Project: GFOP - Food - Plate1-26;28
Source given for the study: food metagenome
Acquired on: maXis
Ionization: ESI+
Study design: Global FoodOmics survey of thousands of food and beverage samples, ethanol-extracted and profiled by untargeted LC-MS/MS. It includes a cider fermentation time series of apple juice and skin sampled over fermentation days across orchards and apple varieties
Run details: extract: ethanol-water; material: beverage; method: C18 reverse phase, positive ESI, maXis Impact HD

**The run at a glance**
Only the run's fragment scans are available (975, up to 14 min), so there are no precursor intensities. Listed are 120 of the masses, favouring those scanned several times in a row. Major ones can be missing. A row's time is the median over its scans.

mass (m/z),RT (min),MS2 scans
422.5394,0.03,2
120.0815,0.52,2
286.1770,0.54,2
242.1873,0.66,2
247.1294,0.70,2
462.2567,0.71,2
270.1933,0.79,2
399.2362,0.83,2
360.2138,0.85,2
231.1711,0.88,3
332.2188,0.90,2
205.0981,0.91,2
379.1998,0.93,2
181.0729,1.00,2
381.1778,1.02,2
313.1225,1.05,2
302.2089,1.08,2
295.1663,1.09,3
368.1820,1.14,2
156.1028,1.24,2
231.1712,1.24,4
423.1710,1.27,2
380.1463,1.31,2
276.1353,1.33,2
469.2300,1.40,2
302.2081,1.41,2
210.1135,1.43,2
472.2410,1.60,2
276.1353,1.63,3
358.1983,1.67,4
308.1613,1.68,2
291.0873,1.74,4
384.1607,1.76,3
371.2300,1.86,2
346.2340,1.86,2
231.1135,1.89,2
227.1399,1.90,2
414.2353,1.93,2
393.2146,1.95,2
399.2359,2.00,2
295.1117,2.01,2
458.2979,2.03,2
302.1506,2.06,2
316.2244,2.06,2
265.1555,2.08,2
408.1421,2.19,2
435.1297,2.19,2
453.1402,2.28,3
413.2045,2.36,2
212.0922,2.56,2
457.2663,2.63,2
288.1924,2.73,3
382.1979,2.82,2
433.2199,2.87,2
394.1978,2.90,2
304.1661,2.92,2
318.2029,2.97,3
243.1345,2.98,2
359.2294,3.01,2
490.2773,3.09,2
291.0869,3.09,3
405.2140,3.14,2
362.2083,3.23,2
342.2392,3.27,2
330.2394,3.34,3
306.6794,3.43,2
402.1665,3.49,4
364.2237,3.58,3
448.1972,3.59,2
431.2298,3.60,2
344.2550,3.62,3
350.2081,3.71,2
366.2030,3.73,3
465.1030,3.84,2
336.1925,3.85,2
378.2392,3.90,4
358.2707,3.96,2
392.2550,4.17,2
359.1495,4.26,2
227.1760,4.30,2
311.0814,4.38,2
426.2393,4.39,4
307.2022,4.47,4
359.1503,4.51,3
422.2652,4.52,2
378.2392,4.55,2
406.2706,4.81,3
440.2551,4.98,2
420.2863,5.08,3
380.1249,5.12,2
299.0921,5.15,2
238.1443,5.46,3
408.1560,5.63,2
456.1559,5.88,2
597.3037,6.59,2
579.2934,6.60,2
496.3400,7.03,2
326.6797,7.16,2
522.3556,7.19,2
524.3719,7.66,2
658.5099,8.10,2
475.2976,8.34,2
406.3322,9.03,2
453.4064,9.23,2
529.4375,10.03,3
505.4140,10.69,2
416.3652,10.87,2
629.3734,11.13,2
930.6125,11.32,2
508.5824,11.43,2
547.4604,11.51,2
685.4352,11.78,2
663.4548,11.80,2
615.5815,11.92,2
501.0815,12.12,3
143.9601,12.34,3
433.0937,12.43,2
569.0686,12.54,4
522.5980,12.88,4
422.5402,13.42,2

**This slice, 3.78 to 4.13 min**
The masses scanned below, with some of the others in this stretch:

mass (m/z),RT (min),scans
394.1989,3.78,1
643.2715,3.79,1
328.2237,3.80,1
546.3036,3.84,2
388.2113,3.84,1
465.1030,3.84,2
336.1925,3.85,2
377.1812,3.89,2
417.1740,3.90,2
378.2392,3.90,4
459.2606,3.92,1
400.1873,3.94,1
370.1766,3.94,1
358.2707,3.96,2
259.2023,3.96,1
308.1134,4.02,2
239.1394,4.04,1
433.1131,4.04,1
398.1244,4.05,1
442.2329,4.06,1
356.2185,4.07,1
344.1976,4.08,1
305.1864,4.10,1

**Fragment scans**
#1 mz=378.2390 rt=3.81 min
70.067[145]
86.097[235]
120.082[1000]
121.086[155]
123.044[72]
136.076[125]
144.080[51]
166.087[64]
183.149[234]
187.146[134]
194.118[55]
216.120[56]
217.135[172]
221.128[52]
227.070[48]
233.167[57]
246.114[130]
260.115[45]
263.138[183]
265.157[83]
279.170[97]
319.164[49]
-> Best ion formula, uncertain: C20H32N3O4+. Estimated probability 0.59.
Chance of each structure for C20H31N3O4 [M+H]+:
- 0.07 Ile-Phe-Val, CCC(C)C(N)C(=O)NC(Cc1ccccc1)C(=O)NC(C(=O)O)C(C)C
- 0.06 Leu-Phe-Val, CC(C)CC(N)C(=O)NC(Cc1ccccc1)C(=O)NC(C(=O)O)C(C)C
- 0.05 Phe-Leu-Val, CC(C)CC(NC(=O)C(N)Cc1ccccc1)C(=O)NC(C(=O)O)C(C)C
- 0.03 Phe-Ile-Val, CCC(C)C(NC(=O)C(N)Cc1ccccc1)C(=O)NC(C(=O)O)C(C)C
- 0.79 none of these
Peak assignments:
- 279.170: C15H23N2O3+ (loss of C5H9NO)
- 265.157: C14H21N2O3+
- 246.114: C14H16NO3+
- 233.167: C14H21N2O+
- 221.128: C12H17N2O2+
- 217.135: C13H17N2O+
- 194.118: C11H16NO2+
- 187.146: C9H19N2O2+
- 183.149: C10H19N2O+
- 166.087: C9H12NO2+
- 136.076: C8H10NO+
- 123.044: C7H7O2+
- 86.097: C5H12N+

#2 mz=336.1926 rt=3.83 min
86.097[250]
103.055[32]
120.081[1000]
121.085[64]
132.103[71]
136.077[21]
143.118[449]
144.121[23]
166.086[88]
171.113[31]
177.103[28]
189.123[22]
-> [M+H]+ of C17H25N3O4; a weak lead is Gly-Leu-Phe, CC(C)CC(NC(=O)CN)C(=O)NC(Cc1ccccc1)C(=O)O or something close to it. Estimated probability 0.51.
Chance of each structure for C17H25N3O4 [M+H]+:
- 0.29 Gly-Leu-Phe, CC(C)CC(NC(=O)CN)C(=O)NC(Cc1ccccc1)C(=O)O
- 0.05 Gly-Phe-Leu, CC(C)CC(NC(=O)C(Cc1ccccc1)NC(=O)CN)C(=O)O
- 0.05 Gly-Phe-Ile, CCC(C)C(NC(=O)C(Cc1ccccc1)NC(=O)CN)C(=O)O
- 0.05 Gly-Ile-Phe, CCC(C)C(NC(=O)CN)C(=O)NC(Cc1ccccc1)C(=O)O
- 0.56 none of these
Peak assignments:
- 166.086: C9H12NO2+
- 143.118: C7H15N2O+
- 132.103: C6H14NO2+
- 86.097: C5H12N+

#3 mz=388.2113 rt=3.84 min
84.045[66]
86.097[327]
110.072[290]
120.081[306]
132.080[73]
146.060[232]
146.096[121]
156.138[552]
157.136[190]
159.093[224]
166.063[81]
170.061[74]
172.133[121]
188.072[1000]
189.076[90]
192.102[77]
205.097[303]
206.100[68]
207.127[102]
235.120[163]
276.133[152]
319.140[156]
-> By mass alone: 86.097 C5H12N+, 84.045 C4H6NO+. Formula: undetermined. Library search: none.

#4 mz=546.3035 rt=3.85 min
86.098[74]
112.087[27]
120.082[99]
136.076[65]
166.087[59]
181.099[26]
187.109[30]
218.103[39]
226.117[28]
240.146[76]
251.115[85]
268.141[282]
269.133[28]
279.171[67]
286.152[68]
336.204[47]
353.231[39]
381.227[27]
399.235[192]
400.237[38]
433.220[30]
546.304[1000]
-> Ion C26H40N7O6+, likely [M+H]+ of C26H39N7O6; structure open. Estimated probability 0.94.
Chance of each structure for C26H39N7O6 [M+H]+:
- 0.09 CC(C)CC(NC(=O)C(CCCNC(=N)N)NC(=O)C1CCC(=O)N1)C(=O)NC(Cc1ccccc1)C(=O)O (in silico)
- 0.08 CCC(C)C(NC(=O)C(CCCNC(=N)N)NC(=O)C1CCC(=O)N1)C(=O)NC(Cc1ccccc1)C(=O)O (in silico)
- 0.83 none of these
Peak assignments:
- 546.304: precursor
- 433.220: C20H29N6O5+
- 399.235: C17H31N6O5+
- 353.231: C16H29N6O3+
- 336.204: C16H26N5O3+
- 286.152: C11H20N5O4+
- 279.171: C15H23N2O3+
- 269.133: C21H17+
- 268.141: C11H18N5O3+
- 251.115: C11H15N4O3+
- 187.109: C8H15N2O3+
- 181.099: C9H13N2O2+
- 166.087: C9H12NO2+
- 136.076: C8H10NO+
- 112.087: C5H10N3+

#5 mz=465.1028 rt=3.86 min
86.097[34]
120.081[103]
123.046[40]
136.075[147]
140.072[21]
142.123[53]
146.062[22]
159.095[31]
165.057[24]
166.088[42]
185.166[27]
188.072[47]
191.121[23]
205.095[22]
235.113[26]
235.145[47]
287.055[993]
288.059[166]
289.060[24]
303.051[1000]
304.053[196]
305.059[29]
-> Losses from the precursor: C6H10O5 to 303.051. Formula: undetermined. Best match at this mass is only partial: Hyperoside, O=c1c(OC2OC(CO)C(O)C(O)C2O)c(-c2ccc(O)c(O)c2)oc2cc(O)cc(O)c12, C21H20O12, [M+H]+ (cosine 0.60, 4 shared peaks).

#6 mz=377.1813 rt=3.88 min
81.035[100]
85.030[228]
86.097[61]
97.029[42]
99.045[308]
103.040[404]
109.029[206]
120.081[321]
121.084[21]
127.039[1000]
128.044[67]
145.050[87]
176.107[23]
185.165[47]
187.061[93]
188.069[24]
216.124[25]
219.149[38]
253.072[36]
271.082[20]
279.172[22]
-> By mass alone: 103.040 C4H7O3+, 99.045 C5H7O2+, 86.097 C5H12N+, 85.030 C4H5O2+. Formula: undetermined. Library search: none.

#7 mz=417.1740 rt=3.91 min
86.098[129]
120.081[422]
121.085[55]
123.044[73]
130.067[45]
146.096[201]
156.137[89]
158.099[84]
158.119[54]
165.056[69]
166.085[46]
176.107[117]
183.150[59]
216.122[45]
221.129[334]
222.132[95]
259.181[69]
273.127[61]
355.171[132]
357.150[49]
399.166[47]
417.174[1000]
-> Losses from the precursor: H2O to 399.166. By mass alone: 158.119 C8H16NO2+, 86.098 C5H12N+. Formula: undetermined. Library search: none.

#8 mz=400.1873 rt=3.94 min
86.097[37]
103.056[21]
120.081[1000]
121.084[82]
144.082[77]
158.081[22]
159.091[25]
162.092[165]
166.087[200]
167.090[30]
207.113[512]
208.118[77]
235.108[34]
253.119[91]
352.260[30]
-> [M+H]+ of C21H25N3O5; probably Phe-Ser-Phe, NC(Cc1ccccc1)C(=O)NC(CO)C(=O)NC(Cc1ccccc1)C(=O)O or a near isomer. Estimated probability 0.75. Likely class: Polypeptides.
Peak assignments:
- 253.119: C12H17N2O4+
- 207.113: C11H15N2O2+
- 166.087: C9H12NO2+
- 162.092: C10H12NO+
- 144.082: C10H10N+

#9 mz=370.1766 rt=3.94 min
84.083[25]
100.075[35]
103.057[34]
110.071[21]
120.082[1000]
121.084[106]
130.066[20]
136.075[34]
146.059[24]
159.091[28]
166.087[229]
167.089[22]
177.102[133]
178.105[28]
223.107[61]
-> [M+H]+ of C20H23N3O4; probably Phe-Gly-Phe, NC(Cc1ccccc1)C(=O)NCC(=O)NC(Cc1ccccc1)C(=O)O or a near isomer. Estimated probability 0.75.
Peak assignments:
- 166.087: C9H12NO2+

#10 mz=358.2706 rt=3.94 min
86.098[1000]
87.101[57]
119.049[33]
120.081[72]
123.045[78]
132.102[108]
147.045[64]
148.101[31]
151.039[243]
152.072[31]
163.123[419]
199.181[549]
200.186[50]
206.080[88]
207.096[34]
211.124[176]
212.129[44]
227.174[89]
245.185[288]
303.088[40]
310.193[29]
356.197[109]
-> Ion C18H36N3O4+, likely [M+H]+ of C18H35N3O4; structure open. Estimated probability 0.73.
Chance of each structure for C18H35N3O4 [M+H]+:
- 0.21 Leu-leu-leu, CC(C)CC(N)C(=O)NC(CC(C)C)C(=O)NC(CC(C)C)C(=O)O
- 0.11 Ile-Ile-Ile, CCC(C)C(N)C(=O)NC(C(=O)NC(C(=O)O)C(C)CC)C(C)CC
- 0.05 Ile-Ile-Leu, CCC(C)C(N)C(=O)NC(C(=O)NC(CC(C)C)C(=O)O)C(C)CC
- 0.05 Leu-Ile-Ile, CCC(C)C(NC(=O)C(NC(=O)C(N)CC(C)C)C(C)CC)C(=O)O
- 0.04 Ile-Leu-Leu, CCC(C)C(N)C(=O)NC(CC(C)C)C(=O)NC(CC(C)C)C(=O)O
- 0.54 none of these
Peak assignments:
- 199.181: C11H23N2O+
- 163.123: C10H15N2+
- 147.045: C9H7O2+
- 132.102: C6H14NO2+
- 123.045: C7H7O2+
- 86.098: C5H12N+

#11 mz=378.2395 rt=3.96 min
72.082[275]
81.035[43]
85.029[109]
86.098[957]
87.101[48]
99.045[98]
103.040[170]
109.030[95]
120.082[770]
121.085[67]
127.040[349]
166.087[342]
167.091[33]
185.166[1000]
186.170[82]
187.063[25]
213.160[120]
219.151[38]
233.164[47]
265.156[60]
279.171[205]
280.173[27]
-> Ion C20H32N3O4+, likely [M+H]+ of C20H31N3O4; structure open. Estimated probability 0.97.
Chance of each structure for C20H31N3O4 [M+H]+:
- 0.19 Val-Leu-Phe, CC(C)CC(NC(=O)C(N)C(C)C)C(=O)NC(Cc1ccccc1)C(=O)O
- 0.08 Val-Ile-Phe, CCC(C)C(NC(=O)C(N)C(C)C)C(=O)NC(Cc1ccccc1)C(=O)O
- 0.73 none of these
Peak assignments:
- 279.171: C15H23N2O3+ (loss of C5H9NO)
- 265.156: C14H21N2O3+
- 213.160: C11H21N2O2+
- 185.166: C10H21N2O+
- 166.087: C9H12NO2+
- 127.040: C6H7O3+
- 109.030: C6H5O2+
- 103.040: C4H7O3+
- 99.045: C5H7O2+
- 86.098: C5H12N+
- 85.029: C4H5O2+
- 81.035: C5H5O+

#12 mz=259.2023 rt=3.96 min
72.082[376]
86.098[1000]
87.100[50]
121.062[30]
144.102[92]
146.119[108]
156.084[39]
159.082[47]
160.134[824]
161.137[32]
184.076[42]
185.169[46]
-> Ion C13H27N2O3+, likely [M+H]+ of C13H26N2O3; structure open. Estimated probability 0.99.
Chance of each structure for C13H26N2O3 [M+H]+:
- 0.13 CCOC(=O)C(NC(=O)C(N)C(C)C)C(C)CC (in silico)
- 0.87 none of these
Peak assignments:
- 160.134: C8H18NO2+ (loss of C5H9NO)
- 144.102: C7H14NO2+
- 86.098: C5H12N+
- 72.082: C4H10N+

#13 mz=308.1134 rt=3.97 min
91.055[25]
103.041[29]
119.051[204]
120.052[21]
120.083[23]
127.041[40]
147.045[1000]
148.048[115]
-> Ion formula C15H18NO6+; adduct and structure open. Estimated probability 0.99.
Peak assignments:
- 147.045: C9H7O2+
- 119.051: C8H7O+

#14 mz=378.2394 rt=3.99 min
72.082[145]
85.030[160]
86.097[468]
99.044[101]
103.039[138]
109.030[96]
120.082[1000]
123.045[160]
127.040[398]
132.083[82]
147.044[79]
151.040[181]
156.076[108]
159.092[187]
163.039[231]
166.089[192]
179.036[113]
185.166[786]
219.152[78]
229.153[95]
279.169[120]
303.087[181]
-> Ion C20H32N3O4+, likely [M+H]+ of C20H31N3O4; structure open. Estimated probability 0.81.
Chance of each structure for C20H31N3O4 [M+H]+:
- 0.11 Leu-Val-Phe, CC(C)CC(N)C(=O)NC(C(=O)NC(Cc1ccccc1)C(=O)O)C(C)C
- 0.11 Val-Leu-Phe, CC(C)CC(NC(=O)C(N)C(C)C)C(=O)NC(Cc1ccccc1)C(=O)O
- 0.06 Ile-Val-Phe, CCC(C)C(N)C(=O)NC(C(=O)NC(Cc1ccccc1)C(=O)O)C(C)C
- 0.05 Val-Ile-Phe, CCC(C)C(NC(=O)C(N)C(C)C)C(=O)NC(Cc1ccccc1)C(=O)O
- 0.67 none of these
Peak assignments:
- 185.166: C10H21N2O+
- 163.039: C9H7O3+
- 159.092: C10H11N2+
- 151.040: C8H7O3+
- 147.044: C9H7O2+
- 127.040: C6H7O3+
- 123.045: C7H7O2+
- 103.039: C4H7O3+
- 99.044: C5H7O2+
- 86.097: C5H12N+

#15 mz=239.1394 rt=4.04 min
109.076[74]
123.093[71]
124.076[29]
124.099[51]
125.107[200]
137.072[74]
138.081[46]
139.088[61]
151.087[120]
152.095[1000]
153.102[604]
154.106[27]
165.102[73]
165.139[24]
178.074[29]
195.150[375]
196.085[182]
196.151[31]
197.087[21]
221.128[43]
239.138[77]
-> Ion C12H19N2O3+, likely [M+H]+ of C12H18N2O3; structure open. Estimated probability 0.91. Likely class: Diazines.
Peak assignments:
- 239.138: precursor
- 196.085: C9H12N2O3+•
- 195.150: C11H19N2O+ (loss of CO2)
- 153.102: C8H13N2O+ (loss of C4H6O2)
- 152.095: C8H12N2O+•
- 151.087: C8H11N2O+ (loss of C4H8O2)
- 139.088: C7H11N2O+
- 137.072: C7H9N2O+
- 125.107: C7H13N2+
- 123.093: C7H11N2+
- 109.076: C6H9N2+

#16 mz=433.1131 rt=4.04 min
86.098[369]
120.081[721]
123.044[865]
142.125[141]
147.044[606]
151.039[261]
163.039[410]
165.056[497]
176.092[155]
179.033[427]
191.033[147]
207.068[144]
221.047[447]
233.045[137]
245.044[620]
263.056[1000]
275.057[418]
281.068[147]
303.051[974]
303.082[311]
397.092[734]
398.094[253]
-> Losses from the precursor: 2 H2O to 397.092. By mass alone: 86.098 C5H12N+. Formula candidates: C15H22N4O9P+ 0.30. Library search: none.

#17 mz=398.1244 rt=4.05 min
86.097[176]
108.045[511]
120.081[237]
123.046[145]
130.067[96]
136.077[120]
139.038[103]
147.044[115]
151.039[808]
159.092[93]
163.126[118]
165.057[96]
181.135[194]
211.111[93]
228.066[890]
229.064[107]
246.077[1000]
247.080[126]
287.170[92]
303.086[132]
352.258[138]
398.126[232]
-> Best ion formula, uncertain: C21H20NO7+. Estimated probability 0.59.
Peak assignments:
- 398.126: precursor
- 246.077: C13H12NO4+
- 228.066: C13H10NO3+
- 151.039: C8H7O3+
- 147.044: C9H7O2+
- 136.077: C8H10NO+
- 108.045: C6H6NO+
- 86.097: C5H12N+

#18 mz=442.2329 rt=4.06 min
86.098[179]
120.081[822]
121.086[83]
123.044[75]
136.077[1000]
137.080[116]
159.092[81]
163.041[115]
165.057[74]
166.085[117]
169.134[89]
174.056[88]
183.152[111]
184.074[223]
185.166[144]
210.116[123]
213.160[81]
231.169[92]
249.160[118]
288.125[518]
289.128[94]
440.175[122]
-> Best ion formula, uncertain: C24H32N3O5+. Estimated probability 0.65.
Chance of each structure for C24H31N3O5 [M+H]+:
- 0.19 Leu-Tyr-Phe, CC(C)CC(N)C(=O)NC(Cc1ccc(O)cc1)C(=O)NC(Cc1ccccc1)C(=O)O
- 0.13 Phe-Tyr-Leu, CC(C)CC(NC(=O)C(Cc1ccc(O)cc1)NC(=O)C(N)Cc1ccccc1)C(=O)O
- 0.05 Phe-Tyr-Ile, CCC(C)C(NC(=O)C(Cc1ccc(O)cc1)NC(=O)C(N)Cc1ccccc1)C(=O)O
- 0.05 Phe-Leu-Tyr, CC(C)CC(NC(=O)C(N)Cc1ccccc1)C(=O)NC(Cc1ccc(O)cc1)C(=O)O
- 0.04 Tyr-Phe-Leu, CC(C)CC(NC(=O)C(Cc1ccccc1)NC(=O)C(N)Cc1ccc(O)cc1)C(=O)O
- 0.54 none of these
Peak assignments:
- 288.125: C16H18NO4+
- 249.160: C14H21N2O2+
- 213.160: C11H21N2O2+
- 210.116: C14H14N2+•
- 185.166: C10H21N2O+
- 174.056: C10H8NO2+
- 169.134: C9H17N2O+
- 159.092: C10H11N2+
- 136.077: C8H10NO+
- 86.098: C5H12N+

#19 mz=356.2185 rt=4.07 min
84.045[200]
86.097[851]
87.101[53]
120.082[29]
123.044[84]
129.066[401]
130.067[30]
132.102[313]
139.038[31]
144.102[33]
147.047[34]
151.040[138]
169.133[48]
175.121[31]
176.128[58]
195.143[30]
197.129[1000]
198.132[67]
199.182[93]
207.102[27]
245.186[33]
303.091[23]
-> Ion formula C17H30N3O5+; adduct and structure open. Estimated probability 1.00.
Peak assignments:
- 199.182: C11H23N2O+
- 197.129: C10H17N2O2+
- 176.128: C8H18NO3+
- 151.040: C8H7O3+
- 132.102: C6H14NO2+
- 129.066: C5H9N2O2+
- 123.044: C7H7O2+
- 86.097: C5H12N+
- 84.045: C4H6NO+

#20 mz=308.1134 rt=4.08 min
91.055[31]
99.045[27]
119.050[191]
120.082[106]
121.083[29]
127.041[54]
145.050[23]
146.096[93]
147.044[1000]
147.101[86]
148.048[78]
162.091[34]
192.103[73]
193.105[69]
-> Ion C15H18NO6+, likely [M+H]+ of C15H17NO6; structure open. Estimated probability 0.86.
Peak assignments:
- 192.103: C11H14NO2+
- 147.044: C9H7O2+
- 146.096: C10H12N+
- 119.050: C8H7O+

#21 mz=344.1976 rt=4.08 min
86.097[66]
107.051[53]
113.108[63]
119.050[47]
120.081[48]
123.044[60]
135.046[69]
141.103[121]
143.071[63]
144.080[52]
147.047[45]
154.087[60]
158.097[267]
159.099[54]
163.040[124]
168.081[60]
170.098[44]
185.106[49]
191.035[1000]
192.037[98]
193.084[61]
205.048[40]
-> By mass alone: 158.097 C11H12N+, 154.087 C8H12NO2+, 141.103 C7H13N2O+, 113.108 C6H13N2+, 86.097 C5H12N+. Formula: undetermined. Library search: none.

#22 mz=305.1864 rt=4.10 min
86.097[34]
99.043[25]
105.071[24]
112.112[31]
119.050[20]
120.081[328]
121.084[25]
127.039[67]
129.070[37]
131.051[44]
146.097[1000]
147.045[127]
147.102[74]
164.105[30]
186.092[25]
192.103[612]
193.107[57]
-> Ion C17H25N2O3+, likely [M+H]+ of C17H24N2O3; structure open. Estimated probability 0.72.
Peak assignments:
- 192.103: C11H14NO2+
- 147.045: C9H7O2+
- 146.097: C10H12N+
- 127.039: C6H7O3+

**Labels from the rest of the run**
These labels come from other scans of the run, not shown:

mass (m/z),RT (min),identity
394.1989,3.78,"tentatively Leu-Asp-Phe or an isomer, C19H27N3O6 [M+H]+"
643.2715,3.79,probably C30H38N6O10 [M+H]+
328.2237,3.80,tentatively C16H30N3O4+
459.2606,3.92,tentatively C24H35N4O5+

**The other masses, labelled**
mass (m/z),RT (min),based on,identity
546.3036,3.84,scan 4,probably C26H39N7O6 [M+H]+
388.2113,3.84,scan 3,not assigned
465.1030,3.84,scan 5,not assigned
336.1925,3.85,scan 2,"tentatively Gly-Leu-Phe or an isomer, C17H25N3O4 [M+H]+"
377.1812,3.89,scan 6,not assigned
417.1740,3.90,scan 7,not assigned
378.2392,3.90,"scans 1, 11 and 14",probably C20H31N3O4 [M+H]+
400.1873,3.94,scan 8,"likely Phe-Ser-Phe or an isomer, C21H25N3O5 [M+H]+"
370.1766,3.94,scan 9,"likely Phe-Gly-Phe or an isomer, C20H23N3O4 [M+H]+"
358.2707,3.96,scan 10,probably C18H35N3O4 [M+H]+
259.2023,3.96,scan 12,probably C13H26N2O3 [M+H]+
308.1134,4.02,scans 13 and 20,probably C15H17NO6 [M+H]+
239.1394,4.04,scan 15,probably C12H18N2O3 [M+H]+
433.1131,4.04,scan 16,not assigned
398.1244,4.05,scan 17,tentatively C21H20NO7+
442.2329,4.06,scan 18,tentatively C24H32N3O5+
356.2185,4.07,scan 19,C17H30N3O5+
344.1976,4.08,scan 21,not assigned
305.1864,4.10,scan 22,probably C17H24N2O3 [M+H]+